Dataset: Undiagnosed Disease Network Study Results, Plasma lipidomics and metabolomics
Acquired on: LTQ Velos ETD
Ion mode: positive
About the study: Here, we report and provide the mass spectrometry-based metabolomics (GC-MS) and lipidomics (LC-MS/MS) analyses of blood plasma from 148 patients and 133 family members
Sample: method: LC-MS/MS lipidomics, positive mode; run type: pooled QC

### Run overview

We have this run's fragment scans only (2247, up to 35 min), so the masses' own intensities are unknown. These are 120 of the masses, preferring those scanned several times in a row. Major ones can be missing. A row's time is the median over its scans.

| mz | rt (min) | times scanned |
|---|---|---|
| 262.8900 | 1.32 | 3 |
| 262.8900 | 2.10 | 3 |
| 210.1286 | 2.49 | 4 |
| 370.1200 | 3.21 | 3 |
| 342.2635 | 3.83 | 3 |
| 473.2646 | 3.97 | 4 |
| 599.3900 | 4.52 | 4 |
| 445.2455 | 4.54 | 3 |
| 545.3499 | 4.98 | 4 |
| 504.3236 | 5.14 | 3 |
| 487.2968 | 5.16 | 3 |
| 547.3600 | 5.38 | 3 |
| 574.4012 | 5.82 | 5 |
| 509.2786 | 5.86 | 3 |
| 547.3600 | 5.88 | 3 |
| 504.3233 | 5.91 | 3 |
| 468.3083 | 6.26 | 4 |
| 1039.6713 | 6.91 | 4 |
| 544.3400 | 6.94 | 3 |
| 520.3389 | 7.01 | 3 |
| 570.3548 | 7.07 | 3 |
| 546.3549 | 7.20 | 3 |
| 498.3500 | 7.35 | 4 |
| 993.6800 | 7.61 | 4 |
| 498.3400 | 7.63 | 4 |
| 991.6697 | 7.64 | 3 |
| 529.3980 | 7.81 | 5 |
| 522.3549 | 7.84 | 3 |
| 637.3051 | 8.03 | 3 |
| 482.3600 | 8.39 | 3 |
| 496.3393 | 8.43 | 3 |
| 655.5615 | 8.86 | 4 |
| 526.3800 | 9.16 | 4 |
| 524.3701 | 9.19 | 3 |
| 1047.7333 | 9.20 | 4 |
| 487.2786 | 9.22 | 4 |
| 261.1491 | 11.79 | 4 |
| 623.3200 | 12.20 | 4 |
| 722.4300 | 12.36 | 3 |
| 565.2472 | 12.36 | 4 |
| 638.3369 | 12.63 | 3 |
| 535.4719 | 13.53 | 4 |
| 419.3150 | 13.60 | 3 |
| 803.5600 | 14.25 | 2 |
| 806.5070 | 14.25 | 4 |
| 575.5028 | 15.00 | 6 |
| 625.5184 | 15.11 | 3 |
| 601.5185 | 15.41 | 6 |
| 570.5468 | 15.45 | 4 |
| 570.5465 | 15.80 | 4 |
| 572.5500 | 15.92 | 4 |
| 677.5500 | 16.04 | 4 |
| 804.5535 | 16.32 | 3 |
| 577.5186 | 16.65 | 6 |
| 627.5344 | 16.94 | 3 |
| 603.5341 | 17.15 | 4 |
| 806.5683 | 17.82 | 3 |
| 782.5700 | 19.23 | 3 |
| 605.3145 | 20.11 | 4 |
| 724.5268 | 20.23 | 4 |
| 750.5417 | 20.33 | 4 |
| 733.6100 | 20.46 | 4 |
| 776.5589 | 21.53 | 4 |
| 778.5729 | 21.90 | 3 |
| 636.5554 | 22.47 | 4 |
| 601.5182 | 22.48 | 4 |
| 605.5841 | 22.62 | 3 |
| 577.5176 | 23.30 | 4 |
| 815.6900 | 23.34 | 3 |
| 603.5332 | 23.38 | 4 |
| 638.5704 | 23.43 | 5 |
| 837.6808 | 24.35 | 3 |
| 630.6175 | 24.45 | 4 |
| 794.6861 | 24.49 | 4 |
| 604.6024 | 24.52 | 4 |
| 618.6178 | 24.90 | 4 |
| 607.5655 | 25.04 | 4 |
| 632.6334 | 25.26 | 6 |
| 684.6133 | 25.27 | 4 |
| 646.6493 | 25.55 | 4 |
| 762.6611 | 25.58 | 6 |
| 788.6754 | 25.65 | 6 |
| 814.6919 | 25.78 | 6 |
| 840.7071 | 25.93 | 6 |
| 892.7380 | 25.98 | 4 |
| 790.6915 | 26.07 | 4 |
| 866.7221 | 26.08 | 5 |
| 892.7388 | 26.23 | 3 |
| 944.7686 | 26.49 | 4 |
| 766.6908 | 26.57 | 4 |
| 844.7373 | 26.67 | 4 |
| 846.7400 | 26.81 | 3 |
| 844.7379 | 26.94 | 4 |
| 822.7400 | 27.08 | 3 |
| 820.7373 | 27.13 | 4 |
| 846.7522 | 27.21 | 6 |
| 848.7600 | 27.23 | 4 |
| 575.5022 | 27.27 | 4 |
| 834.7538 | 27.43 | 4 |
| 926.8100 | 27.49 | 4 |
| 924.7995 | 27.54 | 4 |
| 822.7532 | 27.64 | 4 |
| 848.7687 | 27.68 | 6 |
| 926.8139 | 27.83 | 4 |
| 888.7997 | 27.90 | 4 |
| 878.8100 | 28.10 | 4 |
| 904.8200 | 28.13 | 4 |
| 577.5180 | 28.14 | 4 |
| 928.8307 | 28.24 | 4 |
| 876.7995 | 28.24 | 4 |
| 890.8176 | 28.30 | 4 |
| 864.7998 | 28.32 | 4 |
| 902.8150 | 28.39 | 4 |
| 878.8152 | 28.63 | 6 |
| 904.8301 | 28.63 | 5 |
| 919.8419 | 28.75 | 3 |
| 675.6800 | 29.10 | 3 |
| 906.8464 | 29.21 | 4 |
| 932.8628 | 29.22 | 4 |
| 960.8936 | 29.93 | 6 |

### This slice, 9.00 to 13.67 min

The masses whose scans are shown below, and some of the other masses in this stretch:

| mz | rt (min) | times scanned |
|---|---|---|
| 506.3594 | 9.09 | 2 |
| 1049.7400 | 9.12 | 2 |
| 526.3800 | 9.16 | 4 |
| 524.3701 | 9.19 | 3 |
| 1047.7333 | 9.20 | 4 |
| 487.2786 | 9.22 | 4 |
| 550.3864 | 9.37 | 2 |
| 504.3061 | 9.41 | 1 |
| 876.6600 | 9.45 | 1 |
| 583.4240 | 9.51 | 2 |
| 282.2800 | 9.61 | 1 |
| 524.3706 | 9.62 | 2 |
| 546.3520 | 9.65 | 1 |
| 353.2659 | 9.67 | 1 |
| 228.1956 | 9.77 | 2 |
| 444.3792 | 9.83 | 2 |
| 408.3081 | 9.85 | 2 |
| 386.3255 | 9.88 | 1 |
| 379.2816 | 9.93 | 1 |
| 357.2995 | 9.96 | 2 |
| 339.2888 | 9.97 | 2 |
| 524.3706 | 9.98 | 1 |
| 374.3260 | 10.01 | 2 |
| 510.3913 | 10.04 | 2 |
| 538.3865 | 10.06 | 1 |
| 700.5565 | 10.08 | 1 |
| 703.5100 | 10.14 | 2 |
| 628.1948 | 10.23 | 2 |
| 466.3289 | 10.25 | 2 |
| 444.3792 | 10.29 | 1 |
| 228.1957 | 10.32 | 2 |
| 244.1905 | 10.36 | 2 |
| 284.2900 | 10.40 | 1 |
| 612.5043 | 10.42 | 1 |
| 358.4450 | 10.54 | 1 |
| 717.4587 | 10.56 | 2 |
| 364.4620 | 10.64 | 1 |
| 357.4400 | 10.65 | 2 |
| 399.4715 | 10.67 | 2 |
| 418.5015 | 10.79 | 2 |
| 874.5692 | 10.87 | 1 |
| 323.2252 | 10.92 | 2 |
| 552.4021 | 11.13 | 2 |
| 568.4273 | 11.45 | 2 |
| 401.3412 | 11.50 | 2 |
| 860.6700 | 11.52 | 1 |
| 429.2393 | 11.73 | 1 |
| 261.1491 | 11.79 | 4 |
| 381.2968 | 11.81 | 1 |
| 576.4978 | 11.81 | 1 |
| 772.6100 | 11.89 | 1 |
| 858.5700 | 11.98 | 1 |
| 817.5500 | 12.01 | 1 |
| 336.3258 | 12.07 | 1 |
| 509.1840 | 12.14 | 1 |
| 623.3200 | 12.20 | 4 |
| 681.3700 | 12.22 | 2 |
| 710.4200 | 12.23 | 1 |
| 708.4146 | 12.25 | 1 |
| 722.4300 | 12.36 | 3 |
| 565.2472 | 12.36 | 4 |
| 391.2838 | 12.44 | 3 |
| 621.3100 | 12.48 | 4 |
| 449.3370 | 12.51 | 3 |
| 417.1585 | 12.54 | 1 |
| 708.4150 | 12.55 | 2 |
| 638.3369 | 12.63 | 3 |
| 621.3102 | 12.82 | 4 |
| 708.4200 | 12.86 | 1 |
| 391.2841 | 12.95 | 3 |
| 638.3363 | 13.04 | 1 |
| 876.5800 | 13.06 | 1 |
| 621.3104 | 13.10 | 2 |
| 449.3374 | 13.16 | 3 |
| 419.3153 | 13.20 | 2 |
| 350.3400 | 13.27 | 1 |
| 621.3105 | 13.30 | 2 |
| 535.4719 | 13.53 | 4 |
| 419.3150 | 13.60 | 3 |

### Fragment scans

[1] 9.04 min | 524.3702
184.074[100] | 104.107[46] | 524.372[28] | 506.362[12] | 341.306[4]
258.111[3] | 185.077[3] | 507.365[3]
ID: Fragments are those of a lysophosphatidylcholine. Mass fits LPC 18:0, C26H54NO7P, as [M+H]+.

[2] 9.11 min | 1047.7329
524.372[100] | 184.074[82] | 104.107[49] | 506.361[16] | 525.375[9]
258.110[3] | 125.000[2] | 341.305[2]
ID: Appears at about the same time as scan 1, and together they fit one molecule, C26H54NO7P, as [M+H]+ there and [2M+H]+ here. That would make the ion C52H109N2O14P2+.

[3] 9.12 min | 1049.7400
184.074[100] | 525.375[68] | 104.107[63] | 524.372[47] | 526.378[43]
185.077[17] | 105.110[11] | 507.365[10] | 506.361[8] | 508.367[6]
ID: Ion formula C52H109N2O14P2+; adduct and structure open. The selected precursor is its M+2 isotope peak.

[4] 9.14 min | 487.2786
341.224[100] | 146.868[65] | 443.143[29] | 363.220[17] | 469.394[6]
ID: Best ion formula, uncertain: C23H45NaO7P+. A better scan would help confirm this.

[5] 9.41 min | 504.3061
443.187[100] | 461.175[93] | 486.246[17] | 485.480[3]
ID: Ion formula C23H48NNaO7P+; adduct and structure open. A better scan would help confirm this. Much of the strong signal is not assigned to this ion.

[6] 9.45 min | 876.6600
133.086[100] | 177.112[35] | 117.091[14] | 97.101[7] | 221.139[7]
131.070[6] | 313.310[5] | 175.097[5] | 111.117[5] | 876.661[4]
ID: Fragment formulas: 177.112 C8H17O4+, 133.086 C6H13O3+, 117.091 C6H13O2+. Likely formula C44H90O15 ([M+NH4]+, ion C44H94NO15+). (p = 0.84). Likely class: Organooxygen compounds.
Ranked candidates for C44H90O15 [M+NH4]+:
CCCCCCCCCCCCCCCCOCCOCCOCCOCCOCCOCCOCCOCCOCCOCCOCCOCCOCCOCCO, p=48%
none of these, p=52%

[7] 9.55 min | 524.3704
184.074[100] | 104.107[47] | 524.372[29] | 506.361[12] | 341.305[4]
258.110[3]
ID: Level 3: LPC 18:0 | C26H54NO7P | [M+H]+. The spectrum gives chain length, not branching or attachment site.

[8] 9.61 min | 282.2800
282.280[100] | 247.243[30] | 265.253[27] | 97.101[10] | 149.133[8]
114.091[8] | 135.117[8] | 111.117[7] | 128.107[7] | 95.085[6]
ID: Neutral losses: NH3 to 265.253, H2O + NH3 to 247.243. A weak lead: FA 18:1 amide, C18H35NO, [M+H]+. (p = 0.50)

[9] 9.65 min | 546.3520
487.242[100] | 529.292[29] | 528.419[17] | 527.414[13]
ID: Elutes with scan 7, and the two masses fit one molecule, C26H54NO7P, as [M+H]+ there and [M+Na]+ here. That would make the ion C26H54NNaO7P+.

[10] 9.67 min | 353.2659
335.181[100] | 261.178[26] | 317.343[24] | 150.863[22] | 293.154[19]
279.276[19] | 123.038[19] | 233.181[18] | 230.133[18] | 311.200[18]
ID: Unassigned.

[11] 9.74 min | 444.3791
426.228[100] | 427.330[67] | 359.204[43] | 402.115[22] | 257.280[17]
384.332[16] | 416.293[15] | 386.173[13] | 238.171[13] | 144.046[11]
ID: Best ion formula, uncertain: C24H50N3O4+. A better scan would help confirm this. Much of the strong signal is not assigned to this ion.

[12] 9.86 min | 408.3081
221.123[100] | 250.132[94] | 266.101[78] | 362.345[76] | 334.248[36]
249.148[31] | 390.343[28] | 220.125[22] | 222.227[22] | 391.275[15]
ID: Ion formula C22H43NNaO4+; adduct and structure open. This ion alone may not settle the call. Much of the strong signal is not assigned to this ion.

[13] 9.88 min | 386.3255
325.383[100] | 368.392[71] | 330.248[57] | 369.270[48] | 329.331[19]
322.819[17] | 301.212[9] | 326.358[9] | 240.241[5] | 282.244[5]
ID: Best ion formula, uncertain: C22H44NO4+. Much of the strong signal is not assigned to this ion.

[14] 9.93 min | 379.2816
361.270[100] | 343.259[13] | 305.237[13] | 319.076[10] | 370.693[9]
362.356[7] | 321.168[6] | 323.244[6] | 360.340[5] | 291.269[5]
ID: Probably MG 18:1, C21H40O4, as [M+Na]+. This ion alone may not settle the call. (p = 0.78)

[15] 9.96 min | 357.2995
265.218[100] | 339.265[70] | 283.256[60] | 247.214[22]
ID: Appears at about the same time as scan 14, and together they fit one molecule, C21H40O4, as [M+Na]+ there and [M+H]+ here. The ion is then C21H41O4+.

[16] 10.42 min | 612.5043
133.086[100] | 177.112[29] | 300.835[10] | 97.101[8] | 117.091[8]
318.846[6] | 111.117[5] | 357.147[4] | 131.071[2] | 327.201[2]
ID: Fragments: 117.091 C6H13O2+, 111.117 C8H15+, 97.101 C7H13+. Likely formula C32H66O9 ([M+NH4]+, ion C32H70NO9+). (p = 0.95). Likely class: Organooxygen compounds.
Ranked candidates for C32H66O9 [M+NH4]+:
CCCCCCCCCCCCCCCCOCCOCCOCCOCCOCCOCCOCCOCCO, p=50%
none of these, p=50%

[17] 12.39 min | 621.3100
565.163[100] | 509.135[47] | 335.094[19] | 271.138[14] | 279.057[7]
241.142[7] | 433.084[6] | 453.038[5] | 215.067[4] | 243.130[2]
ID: Ion formula C33H51O7P2+; adduct and structure open. A better scan would help confirm this. Much of the strong signal is not assigned to this ion.

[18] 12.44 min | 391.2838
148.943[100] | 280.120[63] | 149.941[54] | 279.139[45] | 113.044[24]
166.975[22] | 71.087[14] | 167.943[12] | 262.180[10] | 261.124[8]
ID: Best ion formula, uncertain: C24H39O4+. A better scan would help confirm this. Much of the strong signal is not assigned to this ion.

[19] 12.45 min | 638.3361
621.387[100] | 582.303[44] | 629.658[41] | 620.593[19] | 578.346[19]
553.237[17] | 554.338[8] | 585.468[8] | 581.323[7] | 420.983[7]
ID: Best ion formula, uncertain: C33H54NO7P2+. This ion alone may not settle the call. Much of the strong signal is not assigned to this ion.

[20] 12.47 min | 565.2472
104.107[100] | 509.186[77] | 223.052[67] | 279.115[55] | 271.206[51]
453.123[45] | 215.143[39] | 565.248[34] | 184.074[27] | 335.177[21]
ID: Neutral losses: C4H8 to 509.186. Fragment formulas: 509.186 C25H35O7P2+, 223.052 C11H12O3P+. Best ion formula, uncertain: C29H43O7P2+. (p = 0.58)

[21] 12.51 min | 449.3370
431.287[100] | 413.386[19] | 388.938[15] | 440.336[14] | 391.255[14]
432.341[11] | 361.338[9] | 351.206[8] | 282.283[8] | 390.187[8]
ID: Best ion formula, uncertain: C26H45N2O4+. A better scan would help confirm this. Much of the strong signal is not assigned to this ion.

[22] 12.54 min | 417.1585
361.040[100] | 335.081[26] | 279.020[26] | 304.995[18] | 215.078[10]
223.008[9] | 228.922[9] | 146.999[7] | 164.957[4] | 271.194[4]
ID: Best ion formula, uncertain: C19H31O6P2+. A better scan would help confirm this. Much of the strong signal is not assigned to this ion.

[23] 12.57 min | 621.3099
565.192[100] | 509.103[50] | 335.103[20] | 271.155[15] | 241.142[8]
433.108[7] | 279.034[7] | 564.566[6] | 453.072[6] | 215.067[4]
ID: Ion formula C33H51O7P2+; adduct and structure open. A better scan would help confirm this. Much of the strong signal is not assigned to this ion.

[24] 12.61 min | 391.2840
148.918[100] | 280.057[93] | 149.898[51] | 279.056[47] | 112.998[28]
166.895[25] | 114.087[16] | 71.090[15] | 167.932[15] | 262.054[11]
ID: Best ion formula, uncertain: C24H39O4+. A better scan would help confirm this. Much of the strong signal is not assigned to this ion.

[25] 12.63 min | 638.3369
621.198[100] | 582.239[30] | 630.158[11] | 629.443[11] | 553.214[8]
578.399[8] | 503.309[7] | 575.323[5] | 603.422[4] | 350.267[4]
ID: Best ion formula, uncertain: C33H54NO7P2+. This ion alone may not settle the call. Much of the strong signal is not assigned to this ion.

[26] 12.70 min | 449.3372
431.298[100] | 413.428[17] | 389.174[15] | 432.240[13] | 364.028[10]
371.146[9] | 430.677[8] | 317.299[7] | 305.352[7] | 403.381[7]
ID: Best ion formula, uncertain: C26H45N2O4+. A better scan would help confirm this. Much of the strong signal is not assigned to this ion.

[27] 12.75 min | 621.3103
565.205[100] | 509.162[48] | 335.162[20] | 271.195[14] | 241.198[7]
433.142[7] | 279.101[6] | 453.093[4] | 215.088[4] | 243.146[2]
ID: Ion formula C33H51O7P2+; adduct and structure open. A better scan would help confirm this. Much of the strong signal is not assigned to this ion.

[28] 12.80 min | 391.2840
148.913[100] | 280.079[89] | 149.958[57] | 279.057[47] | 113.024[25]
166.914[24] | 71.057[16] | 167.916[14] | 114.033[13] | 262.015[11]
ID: Ion formula C24H39O4+; adduct and structure open. A better scan would help confirm this. Much of the strong signal is not assigned to this ion.

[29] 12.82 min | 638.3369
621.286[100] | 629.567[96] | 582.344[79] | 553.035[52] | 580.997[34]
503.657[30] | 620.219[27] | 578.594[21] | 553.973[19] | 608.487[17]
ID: Best ion formula, uncertain: C33H54NO7P2+. This ion alone may not settle the call. Much of the strong signal is not assigned to this ion.

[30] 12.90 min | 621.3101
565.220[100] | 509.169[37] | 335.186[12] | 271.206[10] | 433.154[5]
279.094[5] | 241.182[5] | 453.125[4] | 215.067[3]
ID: Ion formula C33H51O7P2+; adduct and structure open. A better scan would help confirm this. Much of the strong signal is not assigned to this ion.

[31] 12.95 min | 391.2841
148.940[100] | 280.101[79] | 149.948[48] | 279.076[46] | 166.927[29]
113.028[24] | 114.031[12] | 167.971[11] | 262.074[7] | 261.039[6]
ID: Best ion formula, uncertain: C24H39O4+. A better scan would help confirm this. Much of the strong signal is not assigned to this ion.

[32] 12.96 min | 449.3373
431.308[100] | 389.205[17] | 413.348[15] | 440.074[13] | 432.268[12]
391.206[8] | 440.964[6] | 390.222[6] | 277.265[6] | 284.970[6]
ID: Best ion formula, uncertain: C26H45N2O4+. A better scan would help confirm this. Much of the strong signal is not assigned to this ion.

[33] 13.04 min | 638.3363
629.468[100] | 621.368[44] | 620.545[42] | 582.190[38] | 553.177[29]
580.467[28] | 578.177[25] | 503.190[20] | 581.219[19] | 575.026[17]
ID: Best ion formula, uncertain: C33H54NO7P2+. This ion alone may not settle the call. Much of the strong signal is not assigned to this ion.

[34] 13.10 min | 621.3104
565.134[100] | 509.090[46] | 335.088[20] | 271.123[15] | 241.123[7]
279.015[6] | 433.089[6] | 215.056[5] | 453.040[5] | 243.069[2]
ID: Ion formula C33H51O7P2+; adduct and structure open. A better scan would help confirm this. Much of the strong signal is not assigned to this ion.

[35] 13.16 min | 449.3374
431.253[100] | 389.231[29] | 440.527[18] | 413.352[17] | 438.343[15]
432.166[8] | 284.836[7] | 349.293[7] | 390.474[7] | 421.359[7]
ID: Best ion formula, uncertain: C26H45N2O4+. A better scan would help confirm this. Much of the strong signal is not assigned to this ion.

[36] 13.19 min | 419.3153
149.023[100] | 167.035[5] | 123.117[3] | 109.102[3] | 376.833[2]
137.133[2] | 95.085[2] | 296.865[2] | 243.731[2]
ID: [M+H]+ of C26H42O4; a weak lead is Diisononyl phthalate, CC(C)CCCCCCOC(=O)c1ccccc1C(=O)OCCCCCCC(C)C or something close to it. (p = 0.51) Likely class: Benzene and substituted derivatives.

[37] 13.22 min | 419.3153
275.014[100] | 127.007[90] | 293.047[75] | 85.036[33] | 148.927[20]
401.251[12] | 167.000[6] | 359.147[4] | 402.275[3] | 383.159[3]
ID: Ion formula C26H43O4+; adduct and structure open. A better scan would help confirm this. Much of the strong signal is not assigned to this ion.

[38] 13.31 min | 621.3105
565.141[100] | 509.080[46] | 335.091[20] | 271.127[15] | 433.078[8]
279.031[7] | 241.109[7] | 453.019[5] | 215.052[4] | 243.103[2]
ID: Ion formula C33H51O7P2+; adduct and structure open. A better scan would help confirm this. Much of the strong signal is not assigned to this ion.

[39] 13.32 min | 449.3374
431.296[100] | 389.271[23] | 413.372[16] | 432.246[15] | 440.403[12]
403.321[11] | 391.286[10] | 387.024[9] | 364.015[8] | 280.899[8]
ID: Best ion formula, uncertain: C26H45N2O4+. A better scan would help confirm this. Much of the strong signal is not assigned to this ion.

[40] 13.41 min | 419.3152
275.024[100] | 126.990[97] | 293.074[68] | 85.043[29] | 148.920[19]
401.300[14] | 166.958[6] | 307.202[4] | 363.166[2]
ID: Ion formula C26H43O4+; adduct and structure open. A better scan would help confirm this. Much of the strong signal is not assigned to this ion.

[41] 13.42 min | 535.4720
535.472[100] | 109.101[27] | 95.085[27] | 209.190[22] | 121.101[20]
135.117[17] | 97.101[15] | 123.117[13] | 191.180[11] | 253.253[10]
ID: Fragments: 209.190 C14H25O+, 121.101 C9H13+, 109.101 C8H13+, 95.085 C7H11+. Best ion formula, uncertain: C34H63O4+.

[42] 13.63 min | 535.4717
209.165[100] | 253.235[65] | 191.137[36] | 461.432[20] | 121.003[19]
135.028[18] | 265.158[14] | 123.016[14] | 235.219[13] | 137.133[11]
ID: Ion formula C34H63O4+; adduct and structure open. A better scan would help confirm this. Much of the strong signal is not assigned to this ion.

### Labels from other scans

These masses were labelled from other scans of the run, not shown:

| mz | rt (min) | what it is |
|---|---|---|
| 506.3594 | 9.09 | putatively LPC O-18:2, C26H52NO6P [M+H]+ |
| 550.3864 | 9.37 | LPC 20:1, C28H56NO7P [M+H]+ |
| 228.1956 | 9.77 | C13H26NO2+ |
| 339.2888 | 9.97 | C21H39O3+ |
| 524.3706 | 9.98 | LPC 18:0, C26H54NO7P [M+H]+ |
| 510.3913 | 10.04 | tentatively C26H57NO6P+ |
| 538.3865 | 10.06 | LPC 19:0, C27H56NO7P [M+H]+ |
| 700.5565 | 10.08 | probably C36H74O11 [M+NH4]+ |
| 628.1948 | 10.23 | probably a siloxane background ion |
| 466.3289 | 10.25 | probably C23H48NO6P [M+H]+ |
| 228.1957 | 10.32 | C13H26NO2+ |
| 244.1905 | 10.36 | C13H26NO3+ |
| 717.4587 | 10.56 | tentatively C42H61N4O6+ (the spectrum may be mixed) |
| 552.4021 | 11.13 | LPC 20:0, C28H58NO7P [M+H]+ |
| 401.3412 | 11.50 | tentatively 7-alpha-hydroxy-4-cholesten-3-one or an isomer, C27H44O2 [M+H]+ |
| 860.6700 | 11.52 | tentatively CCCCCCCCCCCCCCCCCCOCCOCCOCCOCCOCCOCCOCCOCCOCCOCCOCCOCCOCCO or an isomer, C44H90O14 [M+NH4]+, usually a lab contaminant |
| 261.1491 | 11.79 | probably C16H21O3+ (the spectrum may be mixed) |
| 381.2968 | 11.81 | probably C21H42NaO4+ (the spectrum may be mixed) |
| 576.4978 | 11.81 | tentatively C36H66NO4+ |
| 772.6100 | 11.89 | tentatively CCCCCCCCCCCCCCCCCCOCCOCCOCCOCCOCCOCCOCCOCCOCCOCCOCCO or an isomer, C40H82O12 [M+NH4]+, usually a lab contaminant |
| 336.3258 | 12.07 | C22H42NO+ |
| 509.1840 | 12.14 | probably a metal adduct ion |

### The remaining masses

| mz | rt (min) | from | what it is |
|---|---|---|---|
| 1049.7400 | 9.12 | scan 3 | perhaps an isotope peak of C52H109N2O14P2+ |
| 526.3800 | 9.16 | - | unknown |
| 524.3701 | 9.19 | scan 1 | LPC 18:0, C26H54NO7P [M+H]+ |
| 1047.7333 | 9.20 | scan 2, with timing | probably [2M+H]+ of the molecule that gives 524.3701 (LPC 18:0) |
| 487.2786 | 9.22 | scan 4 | tentatively C23H45NaO7P+ |
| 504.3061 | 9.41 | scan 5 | probably C23H48NNaO7P+ (the spectrum may be mixed) |
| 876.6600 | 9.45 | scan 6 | probably C44H90O15 [M+NH4]+ |
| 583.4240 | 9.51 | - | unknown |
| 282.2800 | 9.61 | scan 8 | tentatively FA 18:1 amide, C18H35NO [M+H]+, usually a lab contaminant |
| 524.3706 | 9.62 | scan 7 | LPC 18:0, C26H54NO7P [M+H]+ |
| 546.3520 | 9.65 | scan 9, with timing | probably [M+Na]+ of the molecule that gives 524.3706 (LPC 18:0) |
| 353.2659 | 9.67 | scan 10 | unknown |
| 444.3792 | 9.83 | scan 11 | tentatively C24H50N3O4+ (the spectrum may be mixed) |
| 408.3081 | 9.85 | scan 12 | probably C22H43NNaO4+ (the spectrum may be mixed) |
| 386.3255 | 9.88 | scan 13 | tentatively C22H44NO4+ (the spectrum may be mixed) |
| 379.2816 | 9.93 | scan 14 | likely MG 18:1, C21H40O4 [M+Na]+ |
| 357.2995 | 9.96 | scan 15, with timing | probably [M+H]+ of the molecule that gives 379.2816 (likely MG 18:1) |
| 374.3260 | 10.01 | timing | probably [M+NH4]+ of the molecule that gives 379.2816 (likely MG 18:1) |
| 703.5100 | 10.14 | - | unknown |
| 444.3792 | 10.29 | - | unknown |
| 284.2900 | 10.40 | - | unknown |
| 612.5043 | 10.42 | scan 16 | probably C32H66O9 [M+NH4]+ |
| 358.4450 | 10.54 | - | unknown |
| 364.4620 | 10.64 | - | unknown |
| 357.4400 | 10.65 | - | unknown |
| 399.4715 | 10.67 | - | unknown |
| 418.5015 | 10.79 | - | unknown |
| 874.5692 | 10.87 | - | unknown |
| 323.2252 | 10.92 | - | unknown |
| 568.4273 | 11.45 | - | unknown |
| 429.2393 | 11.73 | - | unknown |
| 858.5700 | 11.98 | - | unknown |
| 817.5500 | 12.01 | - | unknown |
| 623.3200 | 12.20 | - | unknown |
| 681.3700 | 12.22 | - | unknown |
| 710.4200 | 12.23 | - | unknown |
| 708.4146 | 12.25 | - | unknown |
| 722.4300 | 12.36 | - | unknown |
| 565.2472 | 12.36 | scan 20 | tentatively C29H43O7P2+ |
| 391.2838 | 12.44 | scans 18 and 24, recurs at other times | tentatively C24H39O4+ (the spectrum may be mixed) (perhaps background, or a peak's tail) |
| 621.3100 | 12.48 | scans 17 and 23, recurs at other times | probably C33H51O7P2+ (the spectrum may be mixed) (perhaps background, or a peak's tail) |
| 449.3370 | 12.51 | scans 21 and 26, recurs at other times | tentatively C26H45N2O4+ (the spectrum may be mixed) (perhaps background, or a peak's tail) |
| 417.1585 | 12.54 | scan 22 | tentatively C19H31O6P2+ (the spectrum may be mixed) |
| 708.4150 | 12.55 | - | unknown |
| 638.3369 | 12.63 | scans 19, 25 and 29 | tentatively C33H54NO7P2+ (the spectrum may be mixed) |
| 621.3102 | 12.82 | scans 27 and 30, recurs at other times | probably C33H51O7P2+ (the spectrum may be mixed) (perhaps background, or a peak's tail) |
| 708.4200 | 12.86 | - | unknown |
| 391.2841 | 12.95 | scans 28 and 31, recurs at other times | probably C24H39O4+ (the spectrum may be mixed) (perhaps background, or a peak's tail) |
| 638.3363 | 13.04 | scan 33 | tentatively C33H54NO7P2+ (the spectrum may be mixed) |
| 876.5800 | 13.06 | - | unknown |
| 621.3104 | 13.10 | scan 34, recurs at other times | probably C33H51O7P2+ (the spectrum may be mixed) (perhaps background, or a peak's tail) |
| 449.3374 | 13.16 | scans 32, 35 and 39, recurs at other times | tentatively C26H45N2O4+ (the spectrum may be mixed) (perhaps background, or a peak's tail) |
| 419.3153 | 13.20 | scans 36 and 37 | tentatively Diisononyl phthalate or an isomer, C26H42O4 [M+H]+, usually a lab contaminant |
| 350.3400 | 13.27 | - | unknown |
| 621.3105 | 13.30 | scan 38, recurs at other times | probably C33H51O7P2+ (the spectrum may be mixed) (perhaps background, or a peak's tail) |
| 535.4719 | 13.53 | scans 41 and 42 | tentatively C34H63O4+ |
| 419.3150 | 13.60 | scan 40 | probably C26H43O4+ (the spectrum may be mixed) |

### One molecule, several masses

- At 9.19 min, 2 masses probably come from one molecule, LPC 18:0 (C26H54NO7P): 524.3701 [M+H]+ and 1047.7333 [2M+H]+.
- At 9.62 min, 2 masses probably come from one molecule, LPC 18:0 (C26H54NO7P): 524.3706 [M+H]+ and 546.3520 [M+Na]+.
- At 9.93 min, 3 masses probably come from one molecule, likely MG 18:1 (C21H40O4): 379.2816 [M+Na]+, 357.2995 [M+H]+ and 374.3260 [M+NH4]+.